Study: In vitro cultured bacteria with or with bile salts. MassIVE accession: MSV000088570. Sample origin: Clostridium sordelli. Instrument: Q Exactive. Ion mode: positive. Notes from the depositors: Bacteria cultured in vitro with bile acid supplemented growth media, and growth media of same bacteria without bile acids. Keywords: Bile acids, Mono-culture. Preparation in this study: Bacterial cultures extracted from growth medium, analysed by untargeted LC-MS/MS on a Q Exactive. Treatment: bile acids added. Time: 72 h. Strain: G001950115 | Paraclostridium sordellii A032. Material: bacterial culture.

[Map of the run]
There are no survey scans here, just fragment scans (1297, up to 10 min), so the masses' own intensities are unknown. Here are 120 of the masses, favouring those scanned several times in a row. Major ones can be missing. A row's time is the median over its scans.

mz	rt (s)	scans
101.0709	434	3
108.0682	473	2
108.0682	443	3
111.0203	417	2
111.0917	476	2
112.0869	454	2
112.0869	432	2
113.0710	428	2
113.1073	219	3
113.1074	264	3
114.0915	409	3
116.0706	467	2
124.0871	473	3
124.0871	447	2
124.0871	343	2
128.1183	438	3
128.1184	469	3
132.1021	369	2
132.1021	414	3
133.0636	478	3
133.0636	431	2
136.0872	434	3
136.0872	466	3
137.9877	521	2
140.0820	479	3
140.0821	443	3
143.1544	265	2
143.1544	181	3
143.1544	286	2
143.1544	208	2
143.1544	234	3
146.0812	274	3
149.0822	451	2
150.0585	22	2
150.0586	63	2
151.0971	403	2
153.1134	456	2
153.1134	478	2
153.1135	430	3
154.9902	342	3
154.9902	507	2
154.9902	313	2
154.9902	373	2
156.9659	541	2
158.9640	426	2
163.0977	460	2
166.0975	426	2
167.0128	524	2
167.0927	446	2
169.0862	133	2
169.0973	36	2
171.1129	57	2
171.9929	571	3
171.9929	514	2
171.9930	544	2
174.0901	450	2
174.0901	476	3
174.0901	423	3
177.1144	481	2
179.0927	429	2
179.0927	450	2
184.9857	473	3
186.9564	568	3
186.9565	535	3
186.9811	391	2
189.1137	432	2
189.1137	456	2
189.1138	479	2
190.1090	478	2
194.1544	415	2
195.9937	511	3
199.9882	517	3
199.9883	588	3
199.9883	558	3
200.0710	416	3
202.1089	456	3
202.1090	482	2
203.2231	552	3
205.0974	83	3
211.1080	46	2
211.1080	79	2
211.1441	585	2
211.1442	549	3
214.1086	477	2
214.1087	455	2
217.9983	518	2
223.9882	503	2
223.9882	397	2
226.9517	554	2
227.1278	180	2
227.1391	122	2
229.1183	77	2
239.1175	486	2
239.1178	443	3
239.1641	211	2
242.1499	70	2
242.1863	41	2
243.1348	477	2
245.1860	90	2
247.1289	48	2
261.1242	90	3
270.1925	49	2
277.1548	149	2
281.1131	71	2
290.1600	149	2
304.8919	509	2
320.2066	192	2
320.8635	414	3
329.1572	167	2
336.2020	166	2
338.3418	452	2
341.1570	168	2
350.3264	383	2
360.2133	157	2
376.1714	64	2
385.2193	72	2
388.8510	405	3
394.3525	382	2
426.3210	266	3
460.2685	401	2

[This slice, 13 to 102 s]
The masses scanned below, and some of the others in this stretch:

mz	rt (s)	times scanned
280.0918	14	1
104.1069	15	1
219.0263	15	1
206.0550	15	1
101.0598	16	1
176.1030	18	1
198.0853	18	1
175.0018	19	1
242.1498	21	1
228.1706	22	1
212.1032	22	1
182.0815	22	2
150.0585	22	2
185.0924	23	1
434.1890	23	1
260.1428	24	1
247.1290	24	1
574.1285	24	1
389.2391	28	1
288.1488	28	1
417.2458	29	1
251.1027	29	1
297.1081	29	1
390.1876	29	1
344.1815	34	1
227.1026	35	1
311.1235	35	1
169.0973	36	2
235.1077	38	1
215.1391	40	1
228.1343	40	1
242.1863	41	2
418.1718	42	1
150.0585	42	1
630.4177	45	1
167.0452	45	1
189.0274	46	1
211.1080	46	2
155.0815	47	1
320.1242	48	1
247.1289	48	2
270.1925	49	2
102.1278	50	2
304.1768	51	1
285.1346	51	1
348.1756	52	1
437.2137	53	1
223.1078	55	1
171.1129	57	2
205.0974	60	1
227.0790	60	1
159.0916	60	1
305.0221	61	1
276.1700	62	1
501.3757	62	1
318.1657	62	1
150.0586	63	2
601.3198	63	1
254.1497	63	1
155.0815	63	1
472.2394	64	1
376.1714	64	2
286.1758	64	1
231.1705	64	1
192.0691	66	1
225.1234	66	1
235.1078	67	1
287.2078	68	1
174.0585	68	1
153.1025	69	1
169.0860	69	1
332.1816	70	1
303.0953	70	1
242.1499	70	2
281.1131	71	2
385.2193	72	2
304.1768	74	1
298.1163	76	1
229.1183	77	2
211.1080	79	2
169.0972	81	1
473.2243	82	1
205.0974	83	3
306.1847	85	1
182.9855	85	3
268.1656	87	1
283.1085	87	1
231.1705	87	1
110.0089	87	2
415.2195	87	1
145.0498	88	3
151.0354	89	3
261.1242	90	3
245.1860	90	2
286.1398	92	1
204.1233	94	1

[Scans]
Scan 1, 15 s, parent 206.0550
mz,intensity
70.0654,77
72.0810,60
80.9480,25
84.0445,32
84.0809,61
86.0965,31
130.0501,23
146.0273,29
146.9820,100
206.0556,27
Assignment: [M+Na]+ of C5H14NO4P; best candidate, uncertain: Phosphocholine, C[N+](C)(C)CCOP(=O)([O-])O. Estimated probability 0.56.
Possible structures for C5H14NO4P [M+Na]+ (probability):
  Phosphocholine, C[N+](C)(C)CCOP(=O)([O-])O: 56%
  other: 44%
Annotated peaks:
  206.0556 precursor
  146.9820 C2H5NaO4P+ (loss of C3H9N)
  86.0965 C5H12N+
  84.0809 C5H10N+
  84.0445 C4H6NO+
  72.0810 C4H10N+
  70.0654 C4H8N+

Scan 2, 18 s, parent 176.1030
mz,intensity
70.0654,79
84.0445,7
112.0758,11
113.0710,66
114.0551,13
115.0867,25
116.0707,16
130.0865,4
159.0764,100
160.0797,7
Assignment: Level 2: Citrulline | C6H13N3O3 | [M+H]+ | NC(=O)NCCCC(N)C(=O)O A positional isomer or stereoisomer could give the same spectrum. Class: Organic acids and derivatives / Carboxylic acids and derivatives.
Annotated peaks:
  159.0764 C6H11N2O3+ (loss of NH3)
  116.0707 C5H10NO2+ (*CCCC(N)C(=O)O)
  115.0867 C5H11N2O+ (loss of CH3NO2)
  114.0551 C5H8NO2+ (loss of CH6N2O)
  113.0710 C5H9N2O+ (loss of CH5NO2)
  70.0654 C4H8N+

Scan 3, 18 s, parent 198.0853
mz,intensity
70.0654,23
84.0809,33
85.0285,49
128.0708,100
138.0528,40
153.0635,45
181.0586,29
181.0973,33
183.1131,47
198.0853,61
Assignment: Comes out with scan 2, and the two masses fit one molecule, C6H13N3O3, as [M+H]+ there and [M+Na]+ here. Without that clue: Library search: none. No formula scored well. Precursor loses NH3 to 181.0586, CH3NO to 153.0635. Low-mass fragments fit 128.0708 C6H10NO2+, 85.0285 C4H5O2+, 70.0654 C4H8N+.

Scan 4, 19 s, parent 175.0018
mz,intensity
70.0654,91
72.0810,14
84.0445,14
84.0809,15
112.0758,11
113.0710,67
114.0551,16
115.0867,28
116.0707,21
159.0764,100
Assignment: Tentative composition C5H4KN4O+. Another ion of the same compound would help confirm this. Much of the strong signal is not assigned to this ion.

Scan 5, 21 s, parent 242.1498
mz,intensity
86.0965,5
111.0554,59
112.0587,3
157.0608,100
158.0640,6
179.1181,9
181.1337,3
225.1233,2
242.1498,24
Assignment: Composition C11H20N3O3+; not identified further. Possibly formed in the source. Estimated probability 0.99.
Annotated peaks:
  242.1498 precursor
  179.1181 C10H15N2O+ (loss of CH5NO2)
  157.0608 C6H9N2O3+ (loss of C5H11N)
  111.0554 C5H7N2O+
  86.0965 C5H12N+

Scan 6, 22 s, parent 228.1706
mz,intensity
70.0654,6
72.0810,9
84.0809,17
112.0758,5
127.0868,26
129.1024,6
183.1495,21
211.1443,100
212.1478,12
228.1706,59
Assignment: Composition C11H22N3O2+; not identified further. Estimated probability 0.97. Likely class: Carboxylic acids and derivatives.
Possible structures for C11H21N3O2 [M+H]+ (probability):
  3-(4-aminobutyl)-6-propan-2-ylpiperazine-2,5-dione, CC(C)C1NC(=O)C(CCCCN)NC1=O (in silico): 10%
  other: 90%
Annotated peaks:
  228.1706 precursor
  211.1443 C11H19N2O2+ (loss of NH3)
  183.1495 C10H19N2O+ (loss of CH3NO)
  129.1024 C6H13N2O+ (loss of C5H9NO)
  127.0868 C6H11N2O+
  112.0758 C6H10NO+
  84.0809 C5H10N+
  72.0810 C4H10N+
  70.0654 C4H8N+

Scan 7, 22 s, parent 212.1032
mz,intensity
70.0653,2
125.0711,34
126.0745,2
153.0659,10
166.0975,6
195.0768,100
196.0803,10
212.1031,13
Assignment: Likely formula C9H13N3O3 ([M+H]+, ion C9H14N3O3+). Estimated probability 0.93. Likely class: Carboxylic acids and derivatives.
Possible structures for C9H13N3O3 [M+H]+ (probability):
  NC(=O)CC1NC(=O)C2CCCN2C1=O (in silico): 21%
  other: 79%
Annotated peaks:
  212.1031 precursor
  195.0768 C9H11N2O3+ (loss of NH3)
  166.0975 C8H12N3O+ (loss of CH2O2)
  153.0659 C7H9N2O2+ (loss of C2H5NO)
  125.0711 C6H9N2O+ (loss of C3H5NO2)

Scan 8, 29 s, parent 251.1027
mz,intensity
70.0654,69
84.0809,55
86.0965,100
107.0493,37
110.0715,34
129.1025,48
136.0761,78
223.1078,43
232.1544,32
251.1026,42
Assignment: Composition C12H15N2O4+; not identified further. Estimated probability 0.99. Likely class: Carboxylic acids and derivatives.
Annotated peaks:
  251.1026 precursor
  223.1078 C11H15N2O3+ (loss of CO)
  136.0761 C8H10NO+
  107.0493 C7H7O+
  84.0809 C5H10N+
  70.0654 C4H8N+

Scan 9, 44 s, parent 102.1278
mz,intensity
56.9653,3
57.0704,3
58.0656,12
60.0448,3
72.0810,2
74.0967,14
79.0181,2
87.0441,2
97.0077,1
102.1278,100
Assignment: [M+H]+ of C6H15N; best candidate, uncertain: Triethylamine, CCN(CC)CC. Estimated probability 0.54. Likely class: Organonitrogen compounds.
Possible structures for C6H15N [M+H]+ (probability):
  Triethylamine, CCN(CC)CC: 54%
  other: 46%
Annotated peaks:
  102.1278 precursor
  74.0967 C4H12N+ (loss of C2H4)
  72.0810 C4H10N+ (loss of C2H6)
  58.0656 C3H8N+ (loss of C3H8)
  57.0704 C4H9+ (loss of C2H7N)

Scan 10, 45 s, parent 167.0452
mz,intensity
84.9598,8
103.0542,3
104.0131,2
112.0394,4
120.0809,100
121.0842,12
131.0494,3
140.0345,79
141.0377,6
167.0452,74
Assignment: Tentative composition C7H7N2O3+.

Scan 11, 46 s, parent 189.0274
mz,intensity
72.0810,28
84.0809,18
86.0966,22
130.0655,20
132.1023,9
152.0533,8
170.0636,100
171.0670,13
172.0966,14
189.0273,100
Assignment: Composition C7H6N2NaO3+; not identified further. Another ion of the same compound would help confirm this. Much of the strong signal is not assigned to this ion.

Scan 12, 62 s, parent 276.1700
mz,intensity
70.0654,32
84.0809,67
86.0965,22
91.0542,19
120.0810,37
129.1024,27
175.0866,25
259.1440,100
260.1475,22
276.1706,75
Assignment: Composition C15H22N3O2+; not identified further. Estimated probability 1.00. Likely class: Carboxylic acids and derivatives.
Possible structures for C15H21N3O2 [M+H]+ (probability):
  3-(4-aminobutyl)-6-benzylpiperazine-2,5-dione, NCCCCC1NC(=O)C(Cc2ccccc2)NC1=O: 41%
  other: 59%
Annotated peaks:
  276.1706 precursor
  259.1440 C15H19N2O2+ (loss of NH3)
  175.0866 C10H11N2O+
  129.1024 C6H13N2O+
  120.0810 C8H10N+
  91.0542 C7H7+
  86.0965 C5H12N+
  84.0809 C5H10N+
  70.0654 C4H8N+

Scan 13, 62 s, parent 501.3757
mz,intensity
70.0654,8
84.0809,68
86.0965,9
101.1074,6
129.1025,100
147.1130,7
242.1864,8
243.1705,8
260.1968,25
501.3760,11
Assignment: Composition C24H49N6O5+; not identified further. Estimated probability 0.96.
Annotated peaks:
  501.3760 precursor
  260.1968 C12H26N3O3+
  243.1705 C12H23N2O3+
  242.1864 C12H24N3O2+
  147.1130 C6H15N2O2+
  129.1025 C6H13N2O+
  101.1074 C5H13N2+
  86.0965 C5H12N+
  84.0809 C5H10N+
  70.0654 C4H8N+

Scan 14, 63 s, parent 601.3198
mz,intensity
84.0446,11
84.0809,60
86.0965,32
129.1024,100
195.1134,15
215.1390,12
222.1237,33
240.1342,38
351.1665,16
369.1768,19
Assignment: Likely formula C26H44N6O10 ([M+H]+, ion C26H45N6O10+). Estimated probability 0.91.
Possible structures for C26H44N6O10 [M+H]+ (probability):
  CCC(C)C(NC(=O)C(CCC(=O)O)NC(=O)C(CCCCN)NC(=O)C1CCC(=O)N1)C(=O)NC(C(=O)O)C(C)O (in silico): 12%
  other: 88%
Annotated peaks:
  240.1342 C11H18N3O3+
  222.1237 C11H16N3O2+
  215.1390 C10H19N2O3+
  195.1134 C10H15N2O2+
  129.1024 C6H13N2O+
  86.0965 C5H12N+
  84.0809 C5H10N+
  84.0446 C4H6NO+

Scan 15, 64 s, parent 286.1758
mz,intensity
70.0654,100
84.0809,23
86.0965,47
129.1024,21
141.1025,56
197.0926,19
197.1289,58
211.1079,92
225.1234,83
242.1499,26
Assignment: Likely formula C13H23N3O4 ([M+H]+, ion C13H24N3O4+). Estimated probability 0.92.
Annotated peaks:
  242.1499 C11H20N3O3+ (loss of C2H4O)
  225.1234 C11H17N2O3+ (loss of C2H7NO)
  211.1079 C10H15N2O3+ (loss of C3H9NO)
  197.1289 C10H17N2O2+ (loss of C3H7NO2)
  197.0926 C9H13N2O3+ (loss of C4H11NO)
  141.1025 C7H13N2O+
  129.1024 C6H13N2O+
  86.0965 C5H12N+
  84.0809 C5H10N+
  70.0654 C4H8N+

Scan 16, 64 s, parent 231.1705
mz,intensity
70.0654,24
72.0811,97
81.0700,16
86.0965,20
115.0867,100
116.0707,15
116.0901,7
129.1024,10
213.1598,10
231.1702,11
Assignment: Likely formula C11H22N2O3 ([M+H]+, ion C11H23N2O3+). Estimated probability 0.98. Likely class: Carboxylic acids and derivatives.
Possible structures for C11H22N2O3 [M+H]+ (probability):
  Ornithine-C6:0, CCCCCC(=O)NC(CCCN)C(=O)O: 16%
  CC(C)CCC(=O)NC(CCCN)C(=O)O (in silico): 11%
  other: 73%
Annotated peaks:
  231.1702 precursor
  213.1598 C11H21N2O2+ (loss of H2O)
  129.1024 C6H13N2O+
  116.0707 C5H10NO2+
  115.0867 C5H11N2O+
  86.0965 C5H12N+
  81.0700 C6H9+
  72.0811 C4H10N+
  70.0654 C4H8N+

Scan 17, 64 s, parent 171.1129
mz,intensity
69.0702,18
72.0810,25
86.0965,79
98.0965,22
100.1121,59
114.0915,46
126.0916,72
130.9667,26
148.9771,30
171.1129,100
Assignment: Likely formula C8H14N2O2 ([M+H]+, ion C8H15N2O2+). Estimated probability 0.97.
Possible structures for C8H14N2O2 [M+H]+ (probability):
  3-(2-methylpropyl)piperazine-2,5-dione, CC(C)CC1NC(=O)CNC1=O: 7%
  CCC(C)C1NC(=O)CNC1=O: 3%
  other: 90%
Annotated peaks:
  171.1129 precursor
  126.0916 C7H12NO+ (loss of CH3NO)
  114.0915 C6H12NO+ (loss of C2H3NO)
  100.1121 C6H14N+ (loss of C2HNO2)
  98.0965 C6H12N+ (loss of C2H3NO2)
  86.0965 C5H12N+ (loss of C3H3NO2)
  72.0810 C4H10N+ (loss of C4H5NO2)
  69.0702 C5H9+

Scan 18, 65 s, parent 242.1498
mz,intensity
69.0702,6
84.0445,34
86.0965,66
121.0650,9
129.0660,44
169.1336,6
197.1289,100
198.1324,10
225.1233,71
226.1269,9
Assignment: Composition C11H20N3O3+; not identified further. Estimated probability 1.00. Likely class: Carboxylic acids and derivatives.
Annotated peaks:
  225.1233 C11H17N2O3+ (loss of NH3)
  197.1289 C10H17N2O2+ (loss of CH3NO)
  169.1336 C9H17N2O+ (loss of C2H3NO2)
  129.0660 C5H9N2O2+
  121.0650 C8H9O+
  86.0965 C5H12N+
  84.0445 C4H6NO+
  69.0702 C5H9+

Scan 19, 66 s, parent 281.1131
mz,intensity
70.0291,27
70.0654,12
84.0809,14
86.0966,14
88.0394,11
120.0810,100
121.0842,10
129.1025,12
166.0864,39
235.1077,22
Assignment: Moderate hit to Asp-Phe, OC(=O)CC(N)C(O)=NC(Cc1ccccc1)C(=O)O; C13H16N2O5 as [M+H]+. The formula is firmer than the structure. Belongs to Organic acids and derivatives > Carboxylic acids and derivatives.
Annotated peaks:
  235.1077 C12H15N2O3+ (loss of CH2O2)
  166.0864 C9H12NO2+
  120.0810 C8H10N+
  88.0394 C3H6NO2+
  70.0291 C3H4NO+

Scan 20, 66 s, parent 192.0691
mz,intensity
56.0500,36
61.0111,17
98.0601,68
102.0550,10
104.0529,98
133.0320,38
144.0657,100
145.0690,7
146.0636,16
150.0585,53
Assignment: Neutral formula C7H13NO3S ([M+H]+); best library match N-acetyl-dl-methionine, SMILES CSCCC(NC(C)=O)C(=O)O. Ambiguous: CCCC(=O)NC(CS)C(=O)O fits too. Belongs to Organic acids and derivatives > Carboxylic acids and derivatives.
Annotated peaks:
  150.0585 C5H12NO2S+ (loss of C2H2O)
  146.0636 C6H12NOS+ (loss of CH2O2)
  144.0657 C6H10NO3+ (loss of CH4S)
  133.0320 C5H9O2S+ (loss of C2H5NO)
  104.0529 C4H10NS+ (loss of C3H4O3)
  102.0550 C4H8NO2+ (loss of C3H6OS)
  98.0601 C5H8NO+ (loss of C2H6O2S)
  61.0111 C2H5S+
  56.0500 C3H6N+

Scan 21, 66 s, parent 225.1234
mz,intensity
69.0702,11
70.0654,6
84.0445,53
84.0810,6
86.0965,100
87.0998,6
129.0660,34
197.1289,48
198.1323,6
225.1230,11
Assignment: Composition C11H17N2O3+; not identified further. Estimated probability 1.00.
Possible structures (probability):
  Pyroglutamylleucine, CC(C)CC(NC(=O)C1CCC(=O)N1)C(=O)O as [M+H-H2O]+: 14%
  CC(C)CC1NC(=O)C(CCC(=O)O)NC1=O as [M+H-H2O]+: 13%
  CC(C)CC1NC(=O)C2CC(=O)CN2C1=O as [M+H]+ (in silico): 3%
  other: 70%
Annotated peaks:
  225.1230 precursor
  197.1289 C10H17N2O2+ (loss of CO)
  129.0660 C5H9N2O2+ (loss of C6H8O)
  86.0965 C5H12N+
  84.0810 C5H10N+
  84.0445 C4H6NO+
  70.0654 C4H8N+
  69.0702 C5H9+

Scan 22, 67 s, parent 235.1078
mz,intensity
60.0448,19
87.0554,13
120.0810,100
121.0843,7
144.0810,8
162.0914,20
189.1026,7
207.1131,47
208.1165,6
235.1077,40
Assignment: Composition C12H15N2O3+; not identified further. Estimated probability 1.00. Likely class: Carboxylic acids and derivatives.
Annotated peaks:
  235.1077 precursor
  207.1131 C11H15N2O2+ (loss of CO)
  189.1026 C11H13N2O+ (loss of CH2O2)
  162.0914 C10H12NO+ (loss of C2H3NO2)
  144.0810 C10H10N+ (loss of C2H5NO3)
  120.0810 C8H10N+
  87.0554 C3H7N2O+
  60.0448 C2H6NO+

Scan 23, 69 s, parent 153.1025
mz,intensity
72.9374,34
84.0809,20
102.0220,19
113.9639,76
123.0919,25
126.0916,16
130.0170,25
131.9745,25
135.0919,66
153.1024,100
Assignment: Composition C8H13N2O+; not identified further.

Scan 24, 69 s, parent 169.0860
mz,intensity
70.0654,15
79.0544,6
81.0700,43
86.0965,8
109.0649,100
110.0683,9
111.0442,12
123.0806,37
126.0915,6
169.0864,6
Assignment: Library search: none. No formula scored well. Precursor loses CH2O2 to 123.0806, C2H4O2 to 109.0649. Low-mass fragments fit 123.0806 C8H11O+, 111.0442 C6H7O2+, 109.0649 C7H9O+, 81.0700 C6H9+, 79.0544 C6H7+.

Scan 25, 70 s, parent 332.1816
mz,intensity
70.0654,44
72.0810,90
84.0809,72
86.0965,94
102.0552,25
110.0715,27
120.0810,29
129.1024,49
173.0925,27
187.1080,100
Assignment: Likely formula C14H25N3O6 ([M+H]+, ion C14H26N3O6+). Estimated probability 0.98.
Annotated peaks:
  187.1080 C8H15N2O3+
  173.0925 C7H13N2O3+
  129.1024 C6H13N2O+
  120.0810 C8H10N+
  110.0715 C5H8N3+
  102.0552 C4H8NO2+
  86.0965 C5H12N+
  84.0809 C5H10N+
  72.0810 C4H10N+
  70.0654 C4H8N+

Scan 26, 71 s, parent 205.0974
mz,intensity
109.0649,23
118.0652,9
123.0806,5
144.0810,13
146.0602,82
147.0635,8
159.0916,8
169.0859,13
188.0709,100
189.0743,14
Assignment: Tentative: Tryptophan (C11H12N2O2, [M+H]+), NC(Cc1c[nH]c2ccccc12)C(=O)O, or a close isomer. The isomer O=C(O)CNCc1c[nH]c2ccccc12 fits about as well.
Annotated peaks:
  188.0709 C11H10NO2+ (loss of NH3)
  159.0916 C10H11N2+ (loss of CH2O2)
  146.0602 C9H8NO+ (loss of C2H5NO)
  144.0810 C10H10N+ (loss of CH3NO2)
  118.0652 C8H8N+ (loss of C3H5NO2)

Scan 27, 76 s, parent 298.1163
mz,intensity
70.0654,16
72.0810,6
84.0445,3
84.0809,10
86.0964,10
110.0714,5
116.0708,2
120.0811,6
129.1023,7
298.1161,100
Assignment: Composition C14H17N3NaO3+; not identified further. Estimated probability 0.98. Likely class: Carboxylic acids and derivatives. Another ion of the same compound would help confirm this.
Annotated peaks:
  298.1161 precursor
  129.1023 C6H13N2O+
  120.0811 C8H10N+
  116.0708 C5H10NO2+
  110.0714 C5H8N3+
  86.0964 C5H12N+
  84.0809 C5H10N+
  84.0445 C4H6NO+
  72.0810 C4H10N+
  70.0654 C4H8N+

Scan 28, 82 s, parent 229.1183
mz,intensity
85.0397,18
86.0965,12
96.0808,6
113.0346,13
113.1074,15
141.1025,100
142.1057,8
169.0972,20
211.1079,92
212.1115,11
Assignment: Likely formula C10H16N2O4 ([M+H]+, ion C10H17N2O4+). Estimated probability 0.97.
Possible structures for C10H16N2O4 [M+H]+ (probability):
  CC(C)CC1NC(=O)C(CC(=O)O)NC1=O: 17%
  2-(5-butan-2-yl-3,6-dioxopiperazin-2-yl)acetic acid, CCC(C)C1NC(=O)C(CC(=O)O)NC1=O (in silico): 4%
  other: 79%
Annotated peaks:
  211.1079 C10H15N2O3+ (loss of H2O)
  169.0972 C8H13N2O2+ (loss of C2H4O2)
  141.1025 C7H13N2O+ (loss of C3H4O3)
  113.1074 C6H13N2+
  113.0346 C4H5N2O2+
  96.0808 C6H10N+
  86.0965 C5H12N+
  85.0397 C3H5N2O+

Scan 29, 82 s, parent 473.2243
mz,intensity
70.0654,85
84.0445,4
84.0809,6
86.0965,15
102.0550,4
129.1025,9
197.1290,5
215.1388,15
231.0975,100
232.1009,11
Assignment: Composition C20H33N4O9+; not identified further. Estimated probability 1.00. Likely class: Polypeptides.
Annotated peaks:
  231.0975 C9H15N2O5+
  215.1388 C10H19N2O3+
  197.1290 C10H17N2O2+
  129.1025 C6H13N2O+
  86.0965 C5H12N+
  84.0809 C5H10N+
  84.0445 C4H6NO+
  70.0654 C4H8N+

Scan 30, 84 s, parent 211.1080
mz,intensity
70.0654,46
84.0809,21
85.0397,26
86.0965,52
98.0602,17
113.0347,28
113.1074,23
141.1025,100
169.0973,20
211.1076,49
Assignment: Comes out with scan 28, and together they fit one molecule, C10H16N2O4, as [M+H]+ there and [M+H-H2O]+ here. So this ion is probably C10H15N2O3+.
Annotated peaks:
  211.1076 precursor
  169.0973 C8H13N2O2+ (loss of C2H2O)
  141.1025 C7H13N2O+ (loss of C3H2O2)
  113.1074 C6H13N2+ (loss of C4H2O3)
  113.0347 C4H5N2O2+ (loss of C6H10O)
  98.0602 C5H8NO+
  86.0965 C5H12N+
  85.0397 C3H5N2O+
  84.0809 C5H10N+
  70.0654 C4H8N+

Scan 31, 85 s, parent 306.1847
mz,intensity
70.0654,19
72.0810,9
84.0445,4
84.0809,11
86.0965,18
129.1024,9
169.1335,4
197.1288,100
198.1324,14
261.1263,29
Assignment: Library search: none. Ranked ion formulas (unconfirmed): C13H28N3O3S+ 0.44. Precursor loses C2H7N to 261.1263. Low-mass fragments fit 129.1024 C6H13N2O+, 86.0965 C5H12N+, 84.0809 C5H10N+, 72.0810 C4H10N+, 70.0654 C4H8N+.

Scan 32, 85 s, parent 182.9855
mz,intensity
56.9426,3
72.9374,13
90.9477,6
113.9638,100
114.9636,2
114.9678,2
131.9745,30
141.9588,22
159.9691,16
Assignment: Reads as inorganic or metal-containing ion. Estimated probability 0.80.

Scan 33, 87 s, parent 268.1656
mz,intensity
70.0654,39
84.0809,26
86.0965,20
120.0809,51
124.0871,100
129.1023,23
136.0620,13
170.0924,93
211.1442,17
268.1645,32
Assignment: Likely formula C13H21N3O3 ([M+H]+, ion C13H22N3O3+). Estimated probability 0.93. Likely class: Carboxylic acids and derivatives.
Possible structures for C13H21N3O3 [M+H]+ (probability):
  CCCCCC(=O)NC(Cc1cncn1C)C(=O)O (in silico): 12%
  CCCCCC(=O)NC(Cc1cn(C)cn1)C(=O)O (in silico): 8%
  other: 80%
Annotated peaks:
  268.1645 precursor
  211.1442 C11H19N2O2+ (loss of C2H3NO)
  170.0924 C7H12N3O2+ (loss of C6H10O)
  129.1023 C6H13N2O+
  124.0871 C6H10N3+
  120.0809 C8H10N+
  86.0965 C5H12N+
  84.0809 C5H10N+
  70.0654 C4H8N+

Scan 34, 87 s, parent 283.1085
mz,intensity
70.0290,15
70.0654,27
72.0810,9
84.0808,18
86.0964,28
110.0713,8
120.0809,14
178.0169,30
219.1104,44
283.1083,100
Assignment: Likely formula C11H20N2O3S ([M+Na]+, ion C11H20N2NaO3S+). Estimated probability 0.79. Likely class: Carboxylic acids and derivatives. Another ion of the same compound would help confirm this.
Annotated peaks:
  283.1083 precursor
  219.1104 C10H16N2NaO2+ (loss of CH4OS)
  120.0809 C8H10N+
  86.0964 C5H12N+
  84.0808 C5H10N+
  72.0810 C4H10N+
  70.0654 C4H8N+
  70.0290 C3H4NO+

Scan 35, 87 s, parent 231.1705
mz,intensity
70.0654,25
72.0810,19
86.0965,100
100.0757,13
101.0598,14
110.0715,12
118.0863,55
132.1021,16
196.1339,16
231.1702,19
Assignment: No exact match. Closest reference: H-Leu-Ile-OH, CCC(C)C(NC(=O)C(N)CC(C)C)C(=O)O ([M+H]+ 245.1860), shifted by -14.0157 (-CH2). So [M+H]+ of C11H22N2O3. The link is tentative.
Annotated peaks:
  231.1702 precursor
  132.1021 C6H14NO2+ (loss of C5H9NO)
  118.0863 C5H12NO2+
  86.0965 C5H12N+
  72.0810 C4H10N+
  70.0654 C4H8N+

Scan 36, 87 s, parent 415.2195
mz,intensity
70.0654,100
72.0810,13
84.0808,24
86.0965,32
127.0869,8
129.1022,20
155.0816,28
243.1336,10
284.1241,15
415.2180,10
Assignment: Likely formula C18H30N4O7 ([M+H]+, ion C18H31N4O7+). Estimated probability 0.95. Likely class: Polypeptides.
Possible structures for C18H30N4O7 [M+H]+ (probability):
  CCC(C)C(NC(=O)C(CCC(=O)O)NC(=O)CNC(=O)C1CCCN1)C(=O)O (in silico): 10%
  CC(C)CC(NC(=O)C(CCC(=O)O)NC(=O)CNC(=O)C1CCCN1)C(=O)O (in silico): 9%
  other: 81%
Annotated peaks:
  415.2180 precursor
  284.1241 C12H18N3O5+
  243.1336 C11H19N2O4+
  155.0816 C7H11N2O2+
  129.1022 C6H13N2O+
  127.0869 C6H11N2O+
  86.0965 C5H12N+
  84.0808 C5H10N+
  72.0810 C4H10N+
  70.0654 C4H8N+

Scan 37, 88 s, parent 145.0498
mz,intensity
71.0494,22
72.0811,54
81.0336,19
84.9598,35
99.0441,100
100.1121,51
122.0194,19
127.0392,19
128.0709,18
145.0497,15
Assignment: Composition C6H9O4+; not identified further. Much of the strong signal is not assigned to this ion.

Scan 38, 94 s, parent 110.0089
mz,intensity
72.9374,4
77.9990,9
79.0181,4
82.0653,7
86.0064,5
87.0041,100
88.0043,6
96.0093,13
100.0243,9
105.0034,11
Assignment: Reads as magnesium adduct ion (MgC3H4NO2+). Estimated probability 0.94.

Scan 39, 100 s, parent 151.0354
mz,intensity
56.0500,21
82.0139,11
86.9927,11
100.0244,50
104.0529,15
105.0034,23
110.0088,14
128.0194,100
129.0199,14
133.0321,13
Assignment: Reads as magnesium adduct ion (MgC5H7N2O2+). A better scan would help confirm this. Estimated probability 0.77.

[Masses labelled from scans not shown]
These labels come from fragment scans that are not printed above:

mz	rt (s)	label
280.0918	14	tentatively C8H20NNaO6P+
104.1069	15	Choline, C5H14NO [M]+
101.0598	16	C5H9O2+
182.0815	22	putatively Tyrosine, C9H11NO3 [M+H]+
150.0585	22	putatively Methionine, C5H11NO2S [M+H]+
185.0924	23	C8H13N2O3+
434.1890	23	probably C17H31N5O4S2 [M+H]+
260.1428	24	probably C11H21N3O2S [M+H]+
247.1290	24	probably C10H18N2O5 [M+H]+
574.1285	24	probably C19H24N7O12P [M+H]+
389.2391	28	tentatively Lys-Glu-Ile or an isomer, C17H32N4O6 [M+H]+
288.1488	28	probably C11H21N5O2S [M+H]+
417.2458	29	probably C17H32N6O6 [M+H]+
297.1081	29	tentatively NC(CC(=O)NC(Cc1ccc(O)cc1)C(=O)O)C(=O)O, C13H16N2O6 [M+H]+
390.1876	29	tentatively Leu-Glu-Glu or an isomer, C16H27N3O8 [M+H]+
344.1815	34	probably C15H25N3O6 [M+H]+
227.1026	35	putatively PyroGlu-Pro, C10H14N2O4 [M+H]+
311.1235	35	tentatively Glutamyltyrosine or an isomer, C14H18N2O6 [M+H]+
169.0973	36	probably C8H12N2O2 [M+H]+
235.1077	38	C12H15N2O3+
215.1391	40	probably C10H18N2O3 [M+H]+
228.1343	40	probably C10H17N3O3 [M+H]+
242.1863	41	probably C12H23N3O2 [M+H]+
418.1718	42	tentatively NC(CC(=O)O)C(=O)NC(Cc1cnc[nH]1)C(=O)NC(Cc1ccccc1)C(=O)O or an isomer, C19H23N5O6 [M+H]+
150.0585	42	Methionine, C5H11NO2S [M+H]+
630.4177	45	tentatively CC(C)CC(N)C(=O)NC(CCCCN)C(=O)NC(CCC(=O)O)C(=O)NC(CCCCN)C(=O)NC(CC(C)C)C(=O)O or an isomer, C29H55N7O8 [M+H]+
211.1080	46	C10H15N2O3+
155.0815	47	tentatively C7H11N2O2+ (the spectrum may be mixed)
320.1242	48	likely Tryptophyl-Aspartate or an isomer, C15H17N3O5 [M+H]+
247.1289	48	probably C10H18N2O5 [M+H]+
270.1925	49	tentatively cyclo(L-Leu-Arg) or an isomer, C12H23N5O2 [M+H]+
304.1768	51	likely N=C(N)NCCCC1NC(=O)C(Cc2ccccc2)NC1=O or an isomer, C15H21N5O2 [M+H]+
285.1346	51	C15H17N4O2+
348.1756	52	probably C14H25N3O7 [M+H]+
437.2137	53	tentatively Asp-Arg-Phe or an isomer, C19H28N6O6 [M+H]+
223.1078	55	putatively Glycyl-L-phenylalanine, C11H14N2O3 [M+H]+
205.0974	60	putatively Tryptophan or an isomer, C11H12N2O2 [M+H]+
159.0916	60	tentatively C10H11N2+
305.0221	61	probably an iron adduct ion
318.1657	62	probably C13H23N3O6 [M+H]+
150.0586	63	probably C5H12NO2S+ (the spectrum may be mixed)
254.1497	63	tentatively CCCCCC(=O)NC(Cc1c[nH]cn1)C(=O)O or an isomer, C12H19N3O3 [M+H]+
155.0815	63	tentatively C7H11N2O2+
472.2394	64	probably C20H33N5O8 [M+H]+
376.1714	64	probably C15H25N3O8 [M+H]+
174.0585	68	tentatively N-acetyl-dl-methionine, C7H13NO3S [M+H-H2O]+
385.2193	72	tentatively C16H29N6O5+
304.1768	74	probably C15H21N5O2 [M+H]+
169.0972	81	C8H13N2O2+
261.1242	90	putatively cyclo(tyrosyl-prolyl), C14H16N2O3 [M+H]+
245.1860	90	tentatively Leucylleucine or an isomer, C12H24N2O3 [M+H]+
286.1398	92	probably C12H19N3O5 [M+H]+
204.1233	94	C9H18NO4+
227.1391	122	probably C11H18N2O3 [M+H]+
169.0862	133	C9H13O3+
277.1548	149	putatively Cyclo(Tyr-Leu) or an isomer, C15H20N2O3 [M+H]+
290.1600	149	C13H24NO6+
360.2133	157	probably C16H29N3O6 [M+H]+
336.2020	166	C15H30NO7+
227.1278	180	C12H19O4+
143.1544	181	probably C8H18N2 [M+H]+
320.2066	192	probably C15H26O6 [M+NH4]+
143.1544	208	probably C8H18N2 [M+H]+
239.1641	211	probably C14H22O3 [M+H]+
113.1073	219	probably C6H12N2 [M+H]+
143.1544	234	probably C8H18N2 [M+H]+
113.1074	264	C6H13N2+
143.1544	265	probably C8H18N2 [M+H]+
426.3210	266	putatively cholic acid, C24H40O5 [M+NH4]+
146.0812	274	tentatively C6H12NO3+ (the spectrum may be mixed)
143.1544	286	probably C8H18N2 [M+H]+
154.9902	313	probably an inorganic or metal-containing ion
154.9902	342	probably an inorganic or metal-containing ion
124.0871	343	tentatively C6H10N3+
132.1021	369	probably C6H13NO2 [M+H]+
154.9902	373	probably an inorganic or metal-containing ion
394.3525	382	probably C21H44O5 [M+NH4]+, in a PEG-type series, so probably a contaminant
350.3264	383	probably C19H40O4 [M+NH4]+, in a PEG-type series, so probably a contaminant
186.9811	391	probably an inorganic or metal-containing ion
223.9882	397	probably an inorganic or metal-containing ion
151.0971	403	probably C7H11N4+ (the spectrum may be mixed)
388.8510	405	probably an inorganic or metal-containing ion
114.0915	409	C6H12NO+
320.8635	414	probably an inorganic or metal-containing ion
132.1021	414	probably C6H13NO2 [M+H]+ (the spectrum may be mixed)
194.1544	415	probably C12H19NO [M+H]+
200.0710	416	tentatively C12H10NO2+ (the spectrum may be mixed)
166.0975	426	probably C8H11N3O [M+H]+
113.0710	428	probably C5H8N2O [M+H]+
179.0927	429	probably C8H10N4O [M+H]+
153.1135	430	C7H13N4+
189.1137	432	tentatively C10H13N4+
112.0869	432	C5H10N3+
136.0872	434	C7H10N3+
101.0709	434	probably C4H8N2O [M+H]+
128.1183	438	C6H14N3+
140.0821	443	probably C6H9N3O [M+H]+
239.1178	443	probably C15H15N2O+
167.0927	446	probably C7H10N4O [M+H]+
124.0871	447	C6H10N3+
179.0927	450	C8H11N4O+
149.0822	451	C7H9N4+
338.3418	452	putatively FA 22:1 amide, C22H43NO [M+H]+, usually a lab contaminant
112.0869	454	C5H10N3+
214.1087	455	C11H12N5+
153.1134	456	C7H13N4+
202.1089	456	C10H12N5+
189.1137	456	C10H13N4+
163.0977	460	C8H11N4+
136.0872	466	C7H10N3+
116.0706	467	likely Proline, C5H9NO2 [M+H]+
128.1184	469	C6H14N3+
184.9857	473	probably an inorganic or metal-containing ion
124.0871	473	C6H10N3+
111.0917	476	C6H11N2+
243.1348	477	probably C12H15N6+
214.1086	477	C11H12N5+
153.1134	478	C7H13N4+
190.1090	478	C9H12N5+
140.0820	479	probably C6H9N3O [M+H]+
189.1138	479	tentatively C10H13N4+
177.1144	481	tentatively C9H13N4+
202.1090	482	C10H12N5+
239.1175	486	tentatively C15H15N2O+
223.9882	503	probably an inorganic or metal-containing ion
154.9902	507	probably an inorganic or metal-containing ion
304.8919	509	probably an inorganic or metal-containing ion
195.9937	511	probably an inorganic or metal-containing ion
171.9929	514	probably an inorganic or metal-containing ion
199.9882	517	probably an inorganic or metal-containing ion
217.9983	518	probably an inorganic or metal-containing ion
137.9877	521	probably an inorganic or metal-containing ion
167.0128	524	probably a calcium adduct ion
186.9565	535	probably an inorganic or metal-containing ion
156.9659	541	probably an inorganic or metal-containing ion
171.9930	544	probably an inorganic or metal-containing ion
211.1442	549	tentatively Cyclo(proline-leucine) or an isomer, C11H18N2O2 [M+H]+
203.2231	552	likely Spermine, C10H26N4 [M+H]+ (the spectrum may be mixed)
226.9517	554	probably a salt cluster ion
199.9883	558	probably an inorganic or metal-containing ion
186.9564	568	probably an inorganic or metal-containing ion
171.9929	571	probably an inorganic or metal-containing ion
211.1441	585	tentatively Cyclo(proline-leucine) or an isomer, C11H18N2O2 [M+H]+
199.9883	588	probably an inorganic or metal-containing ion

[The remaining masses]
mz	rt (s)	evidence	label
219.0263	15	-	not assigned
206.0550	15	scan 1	tentatively Phosphocholine, C5H14NO4P [M+Na]+
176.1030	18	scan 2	putatively Citrulline, C6H13N3O3 [M+H]+
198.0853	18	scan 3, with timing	probably [M+Na]+ of the molecule that gives 176.1030 (putatively Citrulline)
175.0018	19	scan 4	tentatively C5H4KN4O+ (the spectrum may be mixed)
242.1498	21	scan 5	C11H20N3O3+
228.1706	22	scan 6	C11H22N3O2+
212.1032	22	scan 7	probably C9H13N3O3 [M+H]+
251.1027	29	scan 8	C12H15N2O4+
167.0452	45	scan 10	tentatively C7H7N2O3+
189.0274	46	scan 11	probably C7H6N2NaO3+ (the spectrum may be mixed)
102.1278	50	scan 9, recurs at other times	tentatively Triethylamine, C6H15N [M+H]+, usually a lab contaminant (perhaps background, or a peak's tail)
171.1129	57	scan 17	probably C8H14N2O2 [M+H]+
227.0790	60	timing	probably [M+Na]+ of the molecule that gives 205.0974 (putatively Tryptophan or an isomer)
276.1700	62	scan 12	C15H22N3O2+
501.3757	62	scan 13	C24H49N6O5+
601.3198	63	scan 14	probably C26H44N6O10 [M+H]+
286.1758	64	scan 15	probably C13H23N3O4 [M+H]+
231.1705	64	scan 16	probably C11H22N2O3 [M+H]+
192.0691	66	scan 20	putatively N-acetyl-dl-methionine or an isomer, C7H13NO3S [M+H]+
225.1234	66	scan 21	C11H17N2O3+
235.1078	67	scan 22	C12H15N2O3+
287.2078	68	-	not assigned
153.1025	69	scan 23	probably C8H13N2O+
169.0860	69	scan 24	not assigned
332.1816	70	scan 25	probably C14H25N3O6 [M+H]+
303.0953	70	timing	probably [M+Na]+ of the molecule that gives 281.1131 (tentatively Asp-Phe or an isomer)
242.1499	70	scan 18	C11H20N3O3+
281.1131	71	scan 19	tentatively Asp-Phe or an isomer, C13H16N2O5 [M+H]+
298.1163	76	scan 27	probably C14H17N3NaO3+
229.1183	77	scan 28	probably C10H16N2O4 [M+H]+
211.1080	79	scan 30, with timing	probably [M+H-H2O]+ of the molecule that gives 229.1183 (C10H16N2O4)
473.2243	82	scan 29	C20H33N4O9+
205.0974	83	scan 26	tentatively Tryptophan or an isomer, C11H12N2O2 [M+H]+
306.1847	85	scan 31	not assigned
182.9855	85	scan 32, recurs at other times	probably an inorganic or metal-containing ion (perhaps background, or a peak's tail)
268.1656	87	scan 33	probably C13H21N3O3 [M+H]+
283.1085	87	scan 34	probably C11H20N2O3S [M+Na]+
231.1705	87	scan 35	probably C11H22N2O3 [M+H]+
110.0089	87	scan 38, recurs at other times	probably a magnesium adduct ion (perhaps background, or a peak's tail)
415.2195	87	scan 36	probably C18H30N4O7 [M+H]+
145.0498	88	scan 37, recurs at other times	probably C6H9O4+ (the spectrum may be mixed) (perhaps background, or a peak's tail)
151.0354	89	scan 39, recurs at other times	probably a magnesium adduct ion (perhaps background, or a peak's tail)
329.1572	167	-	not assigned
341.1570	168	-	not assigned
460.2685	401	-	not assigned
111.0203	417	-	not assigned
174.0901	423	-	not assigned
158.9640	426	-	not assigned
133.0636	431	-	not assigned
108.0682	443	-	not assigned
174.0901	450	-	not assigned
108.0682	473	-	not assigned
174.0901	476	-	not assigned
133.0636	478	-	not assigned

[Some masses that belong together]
- At 18 s, 2 masses probably come from one molecule, putatively Citrulline (C6H13N3O3): 176.1030 [M+H]+ and 198.0853 [M+Na]+.
- At 60 s, 2 masses probably come from one molecule, putatively Tryptophan or an isomer (C11H12N2O2): 205.0974 [M+H]+ and 227.0790 [M+Na]+.
- At 71 s, 2 masses probably come from one molecule, tentatively Asp-Phe or an isomer (C13H16N2O5): 281.1131 [M+H]+ and 303.0953 [M+Na]+.
- At 77 s, 2 masses probably come from one molecule, C10H16N2O4: 229.1183 [M+H]+ and 211.1080 [M+H-H2O]+.